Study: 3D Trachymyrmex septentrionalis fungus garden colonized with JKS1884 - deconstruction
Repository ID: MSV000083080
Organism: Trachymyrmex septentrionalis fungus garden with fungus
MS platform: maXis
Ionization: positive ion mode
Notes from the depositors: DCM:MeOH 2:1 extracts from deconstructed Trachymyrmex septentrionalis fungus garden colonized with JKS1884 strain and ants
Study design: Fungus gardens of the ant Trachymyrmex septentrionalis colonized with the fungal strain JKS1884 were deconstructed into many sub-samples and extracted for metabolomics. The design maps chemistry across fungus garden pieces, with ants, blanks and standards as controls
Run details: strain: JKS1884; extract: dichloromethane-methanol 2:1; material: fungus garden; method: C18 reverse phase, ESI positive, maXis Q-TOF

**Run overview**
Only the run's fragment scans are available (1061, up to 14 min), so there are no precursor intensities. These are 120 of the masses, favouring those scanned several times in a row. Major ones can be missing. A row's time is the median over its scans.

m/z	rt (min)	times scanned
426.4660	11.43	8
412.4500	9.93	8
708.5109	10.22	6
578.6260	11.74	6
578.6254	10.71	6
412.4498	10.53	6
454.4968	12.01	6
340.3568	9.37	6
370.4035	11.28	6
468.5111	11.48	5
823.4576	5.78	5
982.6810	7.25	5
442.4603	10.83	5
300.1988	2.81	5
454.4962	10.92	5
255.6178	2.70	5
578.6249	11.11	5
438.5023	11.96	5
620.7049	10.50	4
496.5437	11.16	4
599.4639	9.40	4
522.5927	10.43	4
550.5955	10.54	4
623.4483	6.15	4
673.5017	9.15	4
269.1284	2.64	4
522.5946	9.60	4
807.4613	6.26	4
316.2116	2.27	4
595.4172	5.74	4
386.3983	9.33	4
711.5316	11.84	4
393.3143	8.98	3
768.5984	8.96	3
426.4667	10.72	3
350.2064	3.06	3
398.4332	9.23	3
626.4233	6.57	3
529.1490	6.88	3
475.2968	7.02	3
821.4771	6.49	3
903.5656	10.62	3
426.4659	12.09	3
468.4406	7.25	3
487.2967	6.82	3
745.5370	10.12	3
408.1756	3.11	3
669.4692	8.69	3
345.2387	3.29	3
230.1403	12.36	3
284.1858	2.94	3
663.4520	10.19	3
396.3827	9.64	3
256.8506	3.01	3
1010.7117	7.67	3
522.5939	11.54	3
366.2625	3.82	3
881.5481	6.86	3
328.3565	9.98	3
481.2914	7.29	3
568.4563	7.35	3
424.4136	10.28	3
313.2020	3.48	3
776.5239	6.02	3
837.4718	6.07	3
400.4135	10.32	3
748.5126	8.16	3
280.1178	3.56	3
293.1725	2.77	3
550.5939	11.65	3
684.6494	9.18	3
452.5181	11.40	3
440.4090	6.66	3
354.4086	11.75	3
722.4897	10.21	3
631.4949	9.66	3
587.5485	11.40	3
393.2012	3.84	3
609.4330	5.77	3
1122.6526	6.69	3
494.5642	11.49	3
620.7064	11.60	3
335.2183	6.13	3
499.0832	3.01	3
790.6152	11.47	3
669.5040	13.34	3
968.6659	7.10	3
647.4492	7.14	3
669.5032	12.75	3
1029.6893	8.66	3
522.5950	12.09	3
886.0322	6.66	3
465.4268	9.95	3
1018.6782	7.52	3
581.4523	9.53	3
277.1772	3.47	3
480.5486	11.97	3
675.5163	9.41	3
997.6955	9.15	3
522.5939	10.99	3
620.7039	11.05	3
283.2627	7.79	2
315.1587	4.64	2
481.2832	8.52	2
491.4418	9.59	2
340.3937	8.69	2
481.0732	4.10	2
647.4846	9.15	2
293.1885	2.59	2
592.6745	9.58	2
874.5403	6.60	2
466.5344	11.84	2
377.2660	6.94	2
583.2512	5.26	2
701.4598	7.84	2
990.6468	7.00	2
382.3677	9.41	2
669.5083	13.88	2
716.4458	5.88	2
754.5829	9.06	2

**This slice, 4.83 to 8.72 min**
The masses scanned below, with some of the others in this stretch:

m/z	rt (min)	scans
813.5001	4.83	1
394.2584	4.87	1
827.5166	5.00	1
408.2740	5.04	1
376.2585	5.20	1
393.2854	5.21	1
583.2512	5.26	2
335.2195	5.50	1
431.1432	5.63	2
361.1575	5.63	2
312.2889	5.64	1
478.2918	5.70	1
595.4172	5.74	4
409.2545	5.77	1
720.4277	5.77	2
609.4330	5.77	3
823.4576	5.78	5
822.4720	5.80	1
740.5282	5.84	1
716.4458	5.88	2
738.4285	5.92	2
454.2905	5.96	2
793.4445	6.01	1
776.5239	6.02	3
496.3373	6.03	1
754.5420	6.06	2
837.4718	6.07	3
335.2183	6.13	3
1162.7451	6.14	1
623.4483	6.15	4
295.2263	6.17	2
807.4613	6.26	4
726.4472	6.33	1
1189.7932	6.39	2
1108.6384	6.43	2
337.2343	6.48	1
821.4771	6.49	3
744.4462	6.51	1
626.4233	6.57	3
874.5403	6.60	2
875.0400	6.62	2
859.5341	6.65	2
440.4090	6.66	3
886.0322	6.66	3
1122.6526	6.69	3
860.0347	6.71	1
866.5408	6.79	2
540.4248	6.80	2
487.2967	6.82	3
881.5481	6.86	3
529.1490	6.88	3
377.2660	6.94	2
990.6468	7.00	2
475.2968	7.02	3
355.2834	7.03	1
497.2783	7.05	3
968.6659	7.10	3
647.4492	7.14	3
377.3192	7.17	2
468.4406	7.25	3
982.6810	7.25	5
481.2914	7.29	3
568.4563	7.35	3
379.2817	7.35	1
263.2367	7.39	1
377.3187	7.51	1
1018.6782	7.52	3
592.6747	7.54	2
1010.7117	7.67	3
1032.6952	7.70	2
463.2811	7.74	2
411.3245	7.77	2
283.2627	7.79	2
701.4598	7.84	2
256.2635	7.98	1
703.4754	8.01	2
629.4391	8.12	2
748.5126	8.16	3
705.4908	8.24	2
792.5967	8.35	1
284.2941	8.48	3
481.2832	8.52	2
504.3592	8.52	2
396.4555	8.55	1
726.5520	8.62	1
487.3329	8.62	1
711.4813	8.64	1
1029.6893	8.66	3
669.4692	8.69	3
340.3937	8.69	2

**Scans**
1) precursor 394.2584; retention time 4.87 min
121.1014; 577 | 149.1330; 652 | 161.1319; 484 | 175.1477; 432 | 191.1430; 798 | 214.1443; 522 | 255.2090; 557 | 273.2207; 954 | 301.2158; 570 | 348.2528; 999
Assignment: Composition C22H36NO5+; not identified further.
Fragment ions: 348.2528 C21H34NO3+ loss of CH2O2; 301.2158 C20H29O2+ loss of C2H7NO3; 273.2207 C19H29O+; 214.1443 C11H20NO3+; 191.1430 C13H19O+; 175.1477 C13H19+; 161.1319 C12H17+; 149.1330 C11H17+; 121.1014 C9H13+

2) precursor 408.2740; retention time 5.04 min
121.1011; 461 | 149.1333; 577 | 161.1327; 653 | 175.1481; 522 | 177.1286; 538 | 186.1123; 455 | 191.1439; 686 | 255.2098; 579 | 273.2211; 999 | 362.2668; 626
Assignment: Ion C23H38NO5+, likely [M+H]+ of C23H37NO5; structure open.
Fragment ions: 362.2668 C22H36NO3+ loss of CH2O2; 273.2211 C19H29O+; 255.2098 C19H27+; 191.1439 C13H19O+; 186.1123 C9H16NO3+; 175.1481 C13H19+; 161.1327 C12H17+; 149.1333 C11H17+; 121.1011 C9H13+
Chance of each structure for C23H37NO5 [M+H]+: C=C1CCC2C(C)(C(=O)O)CCCC2(C)C1CCC(C)CC(=O)NC(C)C(=O)O (in silico) 0.09; C=C1CCC2C(C)(C(=O)NC(C)C(=O)O)CCCC2(C)C1CCC(C)CC(=O)O (in silico) 0.03; not listed 0.88

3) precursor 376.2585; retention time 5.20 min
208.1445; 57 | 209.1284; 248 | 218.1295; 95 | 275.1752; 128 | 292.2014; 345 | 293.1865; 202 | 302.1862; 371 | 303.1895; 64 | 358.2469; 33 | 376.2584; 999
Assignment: Composition C21H34N3O3+; not identified further. Class: Benzene and substituted derivatives.
Fragment ions: 376.2584 C21H34N3O3+ (precursor); 358.2469 C21H32N3O2+ loss of H2O; 302.1862 C17H24N3O2+ loss of C4H10O; 293.1865 C16H25N2O3+ loss of C5H9N; 292.2014 C16H26N3O2+ loss of C5H8O; 275.1752 C16H23N2O2+; 218.1295 C12H16N3O+; 209.1284 C11H17N2O2+; 208.1445 C11H18N3O+

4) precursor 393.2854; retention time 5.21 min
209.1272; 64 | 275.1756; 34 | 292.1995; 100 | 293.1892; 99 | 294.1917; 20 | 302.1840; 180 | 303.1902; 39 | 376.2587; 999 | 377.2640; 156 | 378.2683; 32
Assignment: [M+NH4]+ of C21H33N3O3; best candidate, uncertain: CC(C)(C)C(=O)Nc1cc(NC(=O)C(C)(C)C)cc(NC(=O)C(C)(C)C)c1. Class: Benzene and substituted derivatives.
Fragment ions: 376.2587 C21H34N3O3+ loss of NH3
Chance of each structure for C21H33N3O3 [M+NH4]+: CC(C)(C)C(=O)Nc1cc(NC(=O)C(C)(C)C)cc(NC(=O)C(C)(C)C)c1 0.67; N-[3,5-bis(2-methylbutanoylamino)phenyl]-2-methylbutanamide, CCC(C)C(=O)Nc1cc(NC(=O)C(C)CC)cc(NC(=O)C(C)CC)c1 0.05; not listed 0.28

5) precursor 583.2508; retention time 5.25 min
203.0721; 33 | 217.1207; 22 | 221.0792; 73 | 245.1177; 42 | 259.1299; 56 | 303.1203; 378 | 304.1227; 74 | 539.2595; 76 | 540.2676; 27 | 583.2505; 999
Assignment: Composition C30H40NaO10+; not identified further. Class: Prenol lipids.
Fragment ions: 583.2505 C30H40NaO10+ (precursor); 539.2595 C29H40NaO8+ loss of CO2; 303.1203 C15H20NaO5+; 259.1299 C14H20NaO3+; 245.1177 C15H17O3+; 221.0792 C10H14NaO4+; 217.1207 C12H18NaO2+

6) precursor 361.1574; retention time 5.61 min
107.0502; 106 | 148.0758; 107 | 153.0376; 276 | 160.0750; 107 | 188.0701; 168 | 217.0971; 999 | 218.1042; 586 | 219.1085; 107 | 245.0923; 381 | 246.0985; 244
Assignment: Formula C19H24N2O3S, ion [M+H]+. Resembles Fusaperazine E (CSC1C(=O)N(C)C(=Cc2ccc(OCC=C(C)C)cc2)C(=O)N1C) but not peak for peak; possibly an isomer. Belongs to Organic acids and derivatives > Carboxylic acids and derivatives.
Fragment ions: 246.0985 C13H14N2O3+•; 245.0923 C13H13N2O3+; 218.1042 C12H14N2O2+•; 217.0971 C12H13N2O2+; 188.0701 C11H10NO2+; 160.0750 C10H10NO+; 153.0376 C8H9OS+; 148.0758 C9H10NO+

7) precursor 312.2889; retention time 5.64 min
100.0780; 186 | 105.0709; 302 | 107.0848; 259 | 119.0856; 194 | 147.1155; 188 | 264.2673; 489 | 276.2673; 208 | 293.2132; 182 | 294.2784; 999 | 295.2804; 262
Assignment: Composition C19H38NO2+; not identified further.
Fragment ions: 294.2784 C19H36NO+ loss of H2O; 276.2673 C19H34N+ loss of 2 H2O; 264.2673 C18H34N+ loss of CH4O2; 119.0856 C9H11+; 107.0848 C8H11+

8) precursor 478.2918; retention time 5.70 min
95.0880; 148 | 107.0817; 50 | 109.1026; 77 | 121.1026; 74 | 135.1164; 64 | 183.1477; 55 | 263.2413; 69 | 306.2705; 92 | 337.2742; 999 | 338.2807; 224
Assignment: [M+H]+ of LPE 18:2, C23H44NO7P (rule-based lipid annotation). Double-bond position and branching are not determined.
Fragment ions: 338.2807 C17H41NO3P+; 337.2742 C21H37O3+; 135.1164 C10H15+

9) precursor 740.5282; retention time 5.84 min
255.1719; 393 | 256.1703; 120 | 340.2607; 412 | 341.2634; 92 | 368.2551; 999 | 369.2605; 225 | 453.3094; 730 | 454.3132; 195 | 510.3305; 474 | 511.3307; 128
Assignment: Ion C37H70N7O8+, likely [M+H]+ of C37H69N7O8; structure open. Class: Polypeptides.
Fragment ions: 510.3305 C25H44N5O6+; 256.1703 C17H22NO+; 255.1719 C16H21N3+•

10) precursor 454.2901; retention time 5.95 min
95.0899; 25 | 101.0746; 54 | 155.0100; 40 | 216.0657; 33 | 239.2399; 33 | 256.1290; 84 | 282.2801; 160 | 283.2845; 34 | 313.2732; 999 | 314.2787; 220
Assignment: Fragments are those of a lysophosphatidylethanolamine. Mass fits LPE 16:0, C21H44NO7P, as [M+H]+. The spectrum gives chain length, not branching or attachment site.
Fragment ions: 313.2732 C19H37O3+; 282.2801 C18H36NO+

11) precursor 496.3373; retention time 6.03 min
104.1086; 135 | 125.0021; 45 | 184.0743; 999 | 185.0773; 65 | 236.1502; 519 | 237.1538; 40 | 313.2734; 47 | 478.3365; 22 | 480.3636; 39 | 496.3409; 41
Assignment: Composition C24H51NO7P+; not identified further. Class: Glycerophospholipids.
Fragment ions: 496.3409 C24H51NO7P+ (precursor); 313.2734 C19H37O3+; 184.0743 C5H15NO4P+

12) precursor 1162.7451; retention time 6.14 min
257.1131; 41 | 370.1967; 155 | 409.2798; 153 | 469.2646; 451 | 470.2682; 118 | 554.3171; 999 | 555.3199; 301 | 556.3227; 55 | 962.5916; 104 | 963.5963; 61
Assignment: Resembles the [M+H]+ spectrum of Trichodermide D (CCC(C)C(NC(=O)C(CCC(N)=O)NC(=O)C(C)(C)NC(C)=O)C(=O)NC(C(=O)NC(C)(C)C(=O)N1CCCC1C(=O)NC(C(=O)NC(CC(C)C)C(=O)NC(C)(C)C(=O)N1CCCC1C(=O)NC(CO)C(C)C)C(C)CC)C(C)C, m/z 1161.7606); the precursor differs by +O -HN. Ion C57H100N11O14+, neutral C57H99N11O14. Probably NH replaced by O (such as amide to acid); the site is not known.

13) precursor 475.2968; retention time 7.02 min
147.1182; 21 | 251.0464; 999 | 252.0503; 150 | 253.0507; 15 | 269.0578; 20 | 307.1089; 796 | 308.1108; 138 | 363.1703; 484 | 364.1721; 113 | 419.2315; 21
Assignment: Ion C28H44O4P+, likely [M+H]+ of C28H43O4P; structure open. Class: Organic phosphoric acids and derivatives.
Fragment ions: 363.1703 C20H28O4P+; 307.1089 C16H20O4P+; 251.0464 C12H12O4P+

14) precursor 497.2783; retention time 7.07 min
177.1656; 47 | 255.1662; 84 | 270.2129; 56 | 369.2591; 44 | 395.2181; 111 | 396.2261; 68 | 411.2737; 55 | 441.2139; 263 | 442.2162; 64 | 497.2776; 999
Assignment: Appears at about the same time as scan 13, and the two masses fit one molecule, C28H43O4P, as [M+H]+ there and [M+Na]+ here. So this ion is probably C28H43NaO4P+.

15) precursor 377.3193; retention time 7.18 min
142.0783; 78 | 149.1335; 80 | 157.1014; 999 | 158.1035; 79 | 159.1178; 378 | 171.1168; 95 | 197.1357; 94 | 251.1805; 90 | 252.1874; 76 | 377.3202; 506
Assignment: Tentative composition C28H41+.
Fragment ions: 377.3202 C28H41+ (precursor); 251.1805 C19H23+; 171.1168 C13H15+; 159.1178 C12H15+; 157.1014 C12H13+

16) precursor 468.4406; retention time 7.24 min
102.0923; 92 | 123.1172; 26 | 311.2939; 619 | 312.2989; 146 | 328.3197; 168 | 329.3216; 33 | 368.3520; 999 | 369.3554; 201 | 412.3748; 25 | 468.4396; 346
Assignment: Tentatively CCCCCCCCCCCCCCCCCC(=O)OCCN1C(C)(C)CC(O)CC1(C)C or a related isomer (C29H57NO3, [M+H]+). Class: Fatty Acyls.
Fragment ions: 468.4396 C29H58NO3+ (precursor); 368.3520 C23H46NO2+; 328.3197 C20H42NO2+; 311.2939 C20H39O2+

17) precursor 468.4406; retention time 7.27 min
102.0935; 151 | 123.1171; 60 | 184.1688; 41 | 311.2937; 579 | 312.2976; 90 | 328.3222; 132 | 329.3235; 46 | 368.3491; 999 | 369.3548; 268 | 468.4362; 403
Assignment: Tentative composition C29H58NO3+. The call may need more than this one scan.

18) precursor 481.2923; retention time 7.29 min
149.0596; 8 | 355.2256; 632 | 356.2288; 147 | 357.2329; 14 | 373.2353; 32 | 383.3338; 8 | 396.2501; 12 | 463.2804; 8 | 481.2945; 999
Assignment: Ion C28H42NaO5+, likely [M+Na]+ of C28H42O5; structure open. Class: Prenol lipids.

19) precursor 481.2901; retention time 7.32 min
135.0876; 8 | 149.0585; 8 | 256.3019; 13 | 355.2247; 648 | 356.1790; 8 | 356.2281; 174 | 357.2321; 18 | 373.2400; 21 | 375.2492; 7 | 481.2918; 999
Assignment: Ion C28H42NaO5+, likely [M+Na]+ of C28H42O5; structure open.

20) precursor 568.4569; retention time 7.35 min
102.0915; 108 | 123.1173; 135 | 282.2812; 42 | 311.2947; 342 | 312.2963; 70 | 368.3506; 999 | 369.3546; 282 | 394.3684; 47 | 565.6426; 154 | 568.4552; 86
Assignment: Ion C33H62NO6+, likely [M+H]+ of C33H61NO6; structure open.
Fragment ions: 568.4552 C33H62NO6+ (precursor); 394.3684 C25H48NO2+; 368.3506 C23H46NO2+; 311.2947 C20H39O2+; 123.1173 C9H15+; 102.0915 C5H12NO+
Chance of each structure for C33H61NO6 [M+H]+: CCCCCCCCCCCCCCCCCC(=O)OCCN1C(C)(C)CC(OC(=O)CCC(=O)O)CC1(C)C (in silico) 0.22; not listed 0.78

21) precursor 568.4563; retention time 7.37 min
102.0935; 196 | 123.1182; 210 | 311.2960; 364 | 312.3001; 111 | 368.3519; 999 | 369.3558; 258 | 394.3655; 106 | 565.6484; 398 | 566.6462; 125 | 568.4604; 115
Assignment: Composition C33H62NO6+; not identified further. This scan alone may not settle the call.

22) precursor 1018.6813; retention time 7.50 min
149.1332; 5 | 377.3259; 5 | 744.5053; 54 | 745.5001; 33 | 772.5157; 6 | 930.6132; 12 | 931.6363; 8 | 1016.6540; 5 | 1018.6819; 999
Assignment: Likely Surfactin C, CC(C)CCCCCCCCCC1CC(O)=NC(CCC(=O)O)C(O)=NC(CC(C)C)C(O)=NC(CC(C)C)C(O)=NC(C(C)C)C(O)=NC(CC(=O)O)C(O)=NC(CC(C)C)C(O)=NC(CC(C)C)C(=O)O1 or a close isomer (C53H93N7O13, [M+H-H2O]+). This scan alone may not settle the call.
Fragment ions: 1018.6819 C53H92N7O12+ (precursor); 931.6363 C51H87N4O11+ loss of C2H5N3O; 930.6132 C50H84N5O11+ loss of C3H8N2O; 772.5157 C37H70N7O10+; 745.5001 C42H69N2O9+; 149.1332 C11H17+
Chance of each structure for C53H93N7O13 [M+H-H2O]+: Surfactin C, CC(C)CCCCCCCCCC1CC(O)=NC(CCC(=O)O)C(O)=NC(CC(C)C)C(O)=NC(CC(C)C)C(O)=NC(C(C)C)C(O)=NC(CC(=O)O)C(O)=NC(CC(C)C)C(O)=NC(CC(C)C)C(=O)O1 0.19; not listed 0.81

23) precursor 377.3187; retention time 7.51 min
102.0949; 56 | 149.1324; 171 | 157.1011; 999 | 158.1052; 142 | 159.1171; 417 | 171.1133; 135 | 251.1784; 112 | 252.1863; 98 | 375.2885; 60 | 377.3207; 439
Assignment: Tentative composition C28H41+.
Fragment ions: 377.3207 C28H41+ (precursor); 251.1784 C19H23+; 159.1171 C12H15+; 157.1011 C12H13+; 149.1324 C11H17+

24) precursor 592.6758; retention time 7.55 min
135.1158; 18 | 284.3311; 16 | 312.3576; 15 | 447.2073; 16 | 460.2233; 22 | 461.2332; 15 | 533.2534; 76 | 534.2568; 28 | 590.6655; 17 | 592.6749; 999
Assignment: Composition C41H86N+; not identified further. This scan alone may not settle the call.

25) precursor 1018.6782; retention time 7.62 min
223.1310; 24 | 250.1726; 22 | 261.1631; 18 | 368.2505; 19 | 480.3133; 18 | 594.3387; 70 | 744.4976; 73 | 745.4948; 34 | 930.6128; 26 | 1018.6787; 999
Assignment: Tentatively Surfactin C, CC(C)CCCCCCCCCC1CC(O)=NC(CCC(=O)O)C(O)=NC(CC(C)C)C(O)=NC(CC(C)C)C(O)=NC(C(C)C)C(O)=NC(CC(=O)O)C(O)=NC(CC(C)C)C(O)=NC(CC(C)C)C(=O)O1 or a related isomer (C53H93N7O13, [M+H-H2O]+). This scan alone may not settle the call.
Fragment ions: 930.6128 C50H84N5O11+ loss of C3H8N2O; 745.4948 C37H69N4O11+; 594.3387 C30H48N3O9+; 368.2505 C14H34N5O6+; 261.1631 C20H21+; 250.1726 C19H22+•; 223.1310 C9H15N6O+
Chance of each structure for C53H93N7O13 [M+H-H2O]+: Surfactin C, CC(C)CCCCCCCCCC1CC(O)=NC(CCC(=O)O)C(O)=NC(CC(C)C)C(O)=NC(CC(C)C)C(O)=NC(C(C)C)C(O)=NC(CC(=O)O)C(O)=NC(CC(C)C)C(O)=NC(CC(C)C)C(=O)O1 0.29; not listed 0.71

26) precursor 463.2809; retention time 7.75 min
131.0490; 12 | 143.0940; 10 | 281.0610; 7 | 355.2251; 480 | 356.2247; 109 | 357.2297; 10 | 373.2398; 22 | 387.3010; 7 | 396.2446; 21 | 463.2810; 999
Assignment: Tentative composition C28H40NaO4+. This scan alone may not settle the call.
Chance of each structure for C28H40O4 [M+Na]+: Jiangxienone, CC(C)C(C)C=CC(C)C1CCC2C(=CC(=O)OC3(C)CCC=CC3=O)C(=O)CCC21C 0.22; not listed 0.78

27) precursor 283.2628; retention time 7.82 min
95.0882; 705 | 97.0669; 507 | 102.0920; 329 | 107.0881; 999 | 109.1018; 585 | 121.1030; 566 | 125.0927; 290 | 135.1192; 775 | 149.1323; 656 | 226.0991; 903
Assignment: Composition C18H35O2+; not identified further. Much of the strong signal is not assigned to this ion.

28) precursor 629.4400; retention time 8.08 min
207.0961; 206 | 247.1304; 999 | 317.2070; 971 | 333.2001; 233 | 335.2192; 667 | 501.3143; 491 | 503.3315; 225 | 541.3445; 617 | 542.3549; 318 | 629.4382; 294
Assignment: Formula: undetermined. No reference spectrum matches.

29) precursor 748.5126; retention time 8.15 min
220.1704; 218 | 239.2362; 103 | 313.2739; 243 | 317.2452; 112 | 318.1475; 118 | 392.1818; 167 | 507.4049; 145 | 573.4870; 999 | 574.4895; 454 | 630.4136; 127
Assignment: Ion C39H75NO10P+, likely [M+H]+ of C39H74NO10P; structure open. Class: Glycerophospholipids.
Fragment ions: 630.4136 C33H61NO8P+; 573.4870 C37H65O4+; 507.4049 C31H55O5+; 392.1818 C17H31NO7P+; 313.2739 C19H37O3+; 239.2362 C16H31O+; 220.1704 C14H22NO+

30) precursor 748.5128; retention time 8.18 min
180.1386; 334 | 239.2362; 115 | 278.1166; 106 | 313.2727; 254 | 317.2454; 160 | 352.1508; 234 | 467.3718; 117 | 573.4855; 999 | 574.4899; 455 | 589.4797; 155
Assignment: Ion C39H75NO10P+, likely [M+H]+ of C39H74NO10P; structure open. Class: Glycerophospholipids.
Fragment ions: 589.4797 C37H65O5+; 573.4855 C37H65O4+; 467.3718 C28H51O5+; 352.1508 C14H27NO7P+; 313.2727 C19H37O3+; 239.2362 C16H31O+; 180.1386 C11H18NO+

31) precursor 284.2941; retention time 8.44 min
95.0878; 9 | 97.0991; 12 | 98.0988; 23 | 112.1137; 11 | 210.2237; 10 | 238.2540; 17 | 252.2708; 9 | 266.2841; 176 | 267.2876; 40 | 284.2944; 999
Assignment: Ion C18H38NO+, likely [M+H]+ of C18H37NO; structure open. This scan alone may not settle the call.
Fragment ions: 284.2944 C18H38NO+ (precursor); 266.2841 C18H36N+ loss of H2O; 238.2540 C16H32N+ loss of C2H6O

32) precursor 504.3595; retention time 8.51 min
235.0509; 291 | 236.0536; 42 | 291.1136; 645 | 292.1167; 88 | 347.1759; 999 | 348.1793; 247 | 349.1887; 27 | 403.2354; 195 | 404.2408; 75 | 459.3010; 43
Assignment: [M+NH4]+ of C30H47O3P; best candidate, uncertain: bis(2,4-ditert-butylphenyl) ethyl phosphite, CCOP(Oc1ccc(C(C)(C)C)cc1C(C)(C)C)Oc1ccc(C(C)(C)C)cc1C(C)(C)C. This scan alone may not settle the call.
Fragment ions: 459.3010 C28H44O3P+ loss of C2H7N; 347.1759 C20H28O3P+; 291.1136 C16H20O3P+; 235.0509 C12H12O3P+
Chance of each structure for C30H47O3P [M+NH4]+: bis(2,4-ditert-butylphenyl) ethyl phosphite, CCOP(Oc1ccc(C(C)(C)C)cc1C(C)(C)C)Oc1ccc(C(C)(C)C)cc1C(C)(C)C 0.58; not listed 0.42

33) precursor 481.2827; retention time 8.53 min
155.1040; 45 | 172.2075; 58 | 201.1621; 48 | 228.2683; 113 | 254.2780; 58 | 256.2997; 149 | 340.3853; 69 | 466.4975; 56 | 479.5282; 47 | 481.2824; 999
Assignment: Composition C28H43NaO3P+; not identified further. Another ion of the same compound would help confirm this.

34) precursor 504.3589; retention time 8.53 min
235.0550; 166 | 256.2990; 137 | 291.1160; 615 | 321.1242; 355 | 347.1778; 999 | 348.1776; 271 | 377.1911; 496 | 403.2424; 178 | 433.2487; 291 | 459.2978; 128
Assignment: [M+NH4]+ of C30H47O3P; best candidate, uncertain: bis(2,4-ditert-butylphenyl) ethyl phosphite, CCOP(Oc1ccc(C(C)(C)C)cc1C(C)(C)C)Oc1ccc(C(C)(C)C)cc1C(C)(C)C.

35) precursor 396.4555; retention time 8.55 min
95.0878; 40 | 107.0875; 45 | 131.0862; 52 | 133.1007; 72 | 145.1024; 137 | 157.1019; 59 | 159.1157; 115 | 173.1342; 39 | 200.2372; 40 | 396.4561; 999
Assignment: Low-mass fragments fit 157.1019 C12H13+, 133.1007 C10H13+, 131.0862 C10H11+. Formula: undetermined. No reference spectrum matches.

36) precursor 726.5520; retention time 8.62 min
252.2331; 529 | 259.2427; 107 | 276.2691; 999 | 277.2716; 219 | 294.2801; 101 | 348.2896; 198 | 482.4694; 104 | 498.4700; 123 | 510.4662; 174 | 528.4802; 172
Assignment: Probably HexCer 35:3;O3, C41H75NO9, as [M+H]+.
Fragment ions: 528.4802 C35H62NO2+; 348.2896 C22H38NO2+; 294.2801 C19H36NO+; 276.2691 C19H34N+; 259.2427 C19H31+; 252.2331 C16H30NO+

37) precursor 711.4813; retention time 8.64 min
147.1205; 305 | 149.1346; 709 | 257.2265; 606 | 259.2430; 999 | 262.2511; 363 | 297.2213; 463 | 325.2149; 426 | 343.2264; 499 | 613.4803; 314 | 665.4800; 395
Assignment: Formula: undetermined. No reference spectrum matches.

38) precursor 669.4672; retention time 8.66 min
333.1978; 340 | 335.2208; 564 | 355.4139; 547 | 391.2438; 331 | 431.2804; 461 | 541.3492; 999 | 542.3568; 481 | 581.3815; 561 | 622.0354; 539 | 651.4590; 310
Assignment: Mass differences fit H2O to 651.4590. Formula: undetermined. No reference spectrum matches.

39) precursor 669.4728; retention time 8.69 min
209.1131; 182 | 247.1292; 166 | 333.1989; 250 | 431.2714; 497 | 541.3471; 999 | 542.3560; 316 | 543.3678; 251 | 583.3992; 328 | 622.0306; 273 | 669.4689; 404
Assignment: Formula: undetermined. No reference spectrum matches.

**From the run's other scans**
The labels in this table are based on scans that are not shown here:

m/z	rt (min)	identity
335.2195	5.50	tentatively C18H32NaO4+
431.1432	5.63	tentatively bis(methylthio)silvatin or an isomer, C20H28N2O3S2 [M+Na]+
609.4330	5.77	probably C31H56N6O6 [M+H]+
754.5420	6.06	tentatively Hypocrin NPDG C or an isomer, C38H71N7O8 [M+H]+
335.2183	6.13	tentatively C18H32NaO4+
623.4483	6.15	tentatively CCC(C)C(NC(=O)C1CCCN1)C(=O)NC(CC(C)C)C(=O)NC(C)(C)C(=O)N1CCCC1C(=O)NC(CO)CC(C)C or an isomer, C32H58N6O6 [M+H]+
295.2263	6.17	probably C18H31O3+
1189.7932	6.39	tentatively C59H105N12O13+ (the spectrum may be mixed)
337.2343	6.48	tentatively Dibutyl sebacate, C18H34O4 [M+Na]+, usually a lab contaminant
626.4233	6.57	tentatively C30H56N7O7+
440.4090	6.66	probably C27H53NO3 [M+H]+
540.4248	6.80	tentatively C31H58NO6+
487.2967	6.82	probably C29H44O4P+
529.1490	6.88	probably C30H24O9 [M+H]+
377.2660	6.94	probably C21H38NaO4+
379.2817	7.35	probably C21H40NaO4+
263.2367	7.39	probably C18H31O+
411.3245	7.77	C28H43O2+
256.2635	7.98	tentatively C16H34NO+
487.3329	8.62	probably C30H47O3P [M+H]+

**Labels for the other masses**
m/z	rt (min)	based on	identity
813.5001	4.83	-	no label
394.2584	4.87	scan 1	C22H36NO5+
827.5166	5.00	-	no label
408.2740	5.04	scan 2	probably C23H37NO5 [M+H]+
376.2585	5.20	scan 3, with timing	probably [M+H]+ of the molecule that gives 393.2854 (C21H33N3O3), usually a lab contaminant
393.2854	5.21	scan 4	tentatively CC(C)(C)C(=O)Nc1cc(NC(=O)C(C)(C)C)cc(NC(=O)C(C)(C)C)c1, C21H33N3O3 [M+NH4]+, usually a lab contaminant
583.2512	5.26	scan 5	C30H40NaO10+
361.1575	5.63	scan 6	tentatively Fusaperazine E or an isomer, C19H24N2O3S [M+H]+
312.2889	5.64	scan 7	C19H38NO2+
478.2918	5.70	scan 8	LPE 18:2, C23H44NO7P [M+H]+
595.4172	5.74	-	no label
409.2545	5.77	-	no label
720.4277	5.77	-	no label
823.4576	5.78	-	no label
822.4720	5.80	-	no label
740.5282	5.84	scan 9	probably C37H69N7O8 [M+H]+
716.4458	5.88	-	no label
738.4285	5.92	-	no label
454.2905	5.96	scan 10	LPE 16:0, C21H44NO7P [M+H]+
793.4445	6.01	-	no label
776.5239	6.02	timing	probably [M+Na]+ of the molecule that gives 754.5420 (tentatively Hypocrin NPDG C or an isomer)
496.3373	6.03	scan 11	C24H51NO7P+
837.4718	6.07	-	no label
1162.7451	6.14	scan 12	probably C57H99N11O14 [M+H]+
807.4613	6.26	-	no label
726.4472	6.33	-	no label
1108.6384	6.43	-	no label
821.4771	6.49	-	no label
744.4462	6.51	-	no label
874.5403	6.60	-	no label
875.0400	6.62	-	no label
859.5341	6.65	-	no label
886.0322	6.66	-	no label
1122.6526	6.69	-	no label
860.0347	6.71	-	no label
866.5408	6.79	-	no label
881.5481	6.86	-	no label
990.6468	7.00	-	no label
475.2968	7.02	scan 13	probably C28H43O4P [M+H]+
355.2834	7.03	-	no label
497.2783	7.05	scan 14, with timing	probably [M+Na]+ of the molecule that gives 475.2968 (C28H43O4P)
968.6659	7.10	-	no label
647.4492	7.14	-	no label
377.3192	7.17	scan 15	tentatively C28H41+
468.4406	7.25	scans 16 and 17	tentatively CCCCCCCCCCCCCCCCCC(=O)OCCN1C(C)(C)CC(O)CC1(C)C or an isomer, C29H57NO3 [M+H]+, usually a lab contaminant
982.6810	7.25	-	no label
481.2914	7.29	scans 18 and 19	probably C28H42O5 [M+Na]+
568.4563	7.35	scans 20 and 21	probably C33H61NO6 [M+H]+
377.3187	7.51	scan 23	tentatively C28H41+
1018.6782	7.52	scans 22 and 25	likely Surfactin C or an isomer, C53H93N7O13 [M+H-H2O]+
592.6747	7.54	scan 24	probably C41H86N+
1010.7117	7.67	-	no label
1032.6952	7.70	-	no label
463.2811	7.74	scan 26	tentatively C28H40NaO4+
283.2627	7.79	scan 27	probably C18H35O2+ (the spectrum may be mixed)
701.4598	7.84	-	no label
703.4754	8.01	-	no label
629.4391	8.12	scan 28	no label
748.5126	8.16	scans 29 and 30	probably C39H74NO10P [M+H]+
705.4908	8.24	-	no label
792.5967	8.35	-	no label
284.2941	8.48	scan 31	probably C18H37NO [M+H]+
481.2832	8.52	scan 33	probably C28H43NaO3P+
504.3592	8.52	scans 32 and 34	tentatively bis(2,4-ditert-butylphenyl) ethyl phosphite, C30H47O3P [M+NH4]+, usually a lab contaminant
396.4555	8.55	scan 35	no label
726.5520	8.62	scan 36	likely HexCer 35:3;O3, C41H75NO9 [M+H]+
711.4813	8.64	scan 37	no label
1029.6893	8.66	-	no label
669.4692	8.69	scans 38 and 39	no label
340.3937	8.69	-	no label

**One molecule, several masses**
- At 5.21 min, 2 masses probably come from one molecule, tentatively CC(C)(C)C(=O)Nc1cc(NC(=O)C(C)(C)C)cc(NC(=O)C(C)(C)C)c1 (C21H33N3O3), usually a lab contaminant: 393.2854 [M+NH4]+ and 376.2585 [M+H]+.
- At 6.06 min, 2 masses probably come from one molecule, tentatively Hypocrin NPDG C or an isomer (C38H71N7O8): 754.5420 [M+H]+ and 776.5239 [M+Na]+.
- At 7.02 min, 2 masses probably come from one molecule, C28H43O4P: 475.2968 [M+H]+ and 497.2783 [M+Na]+.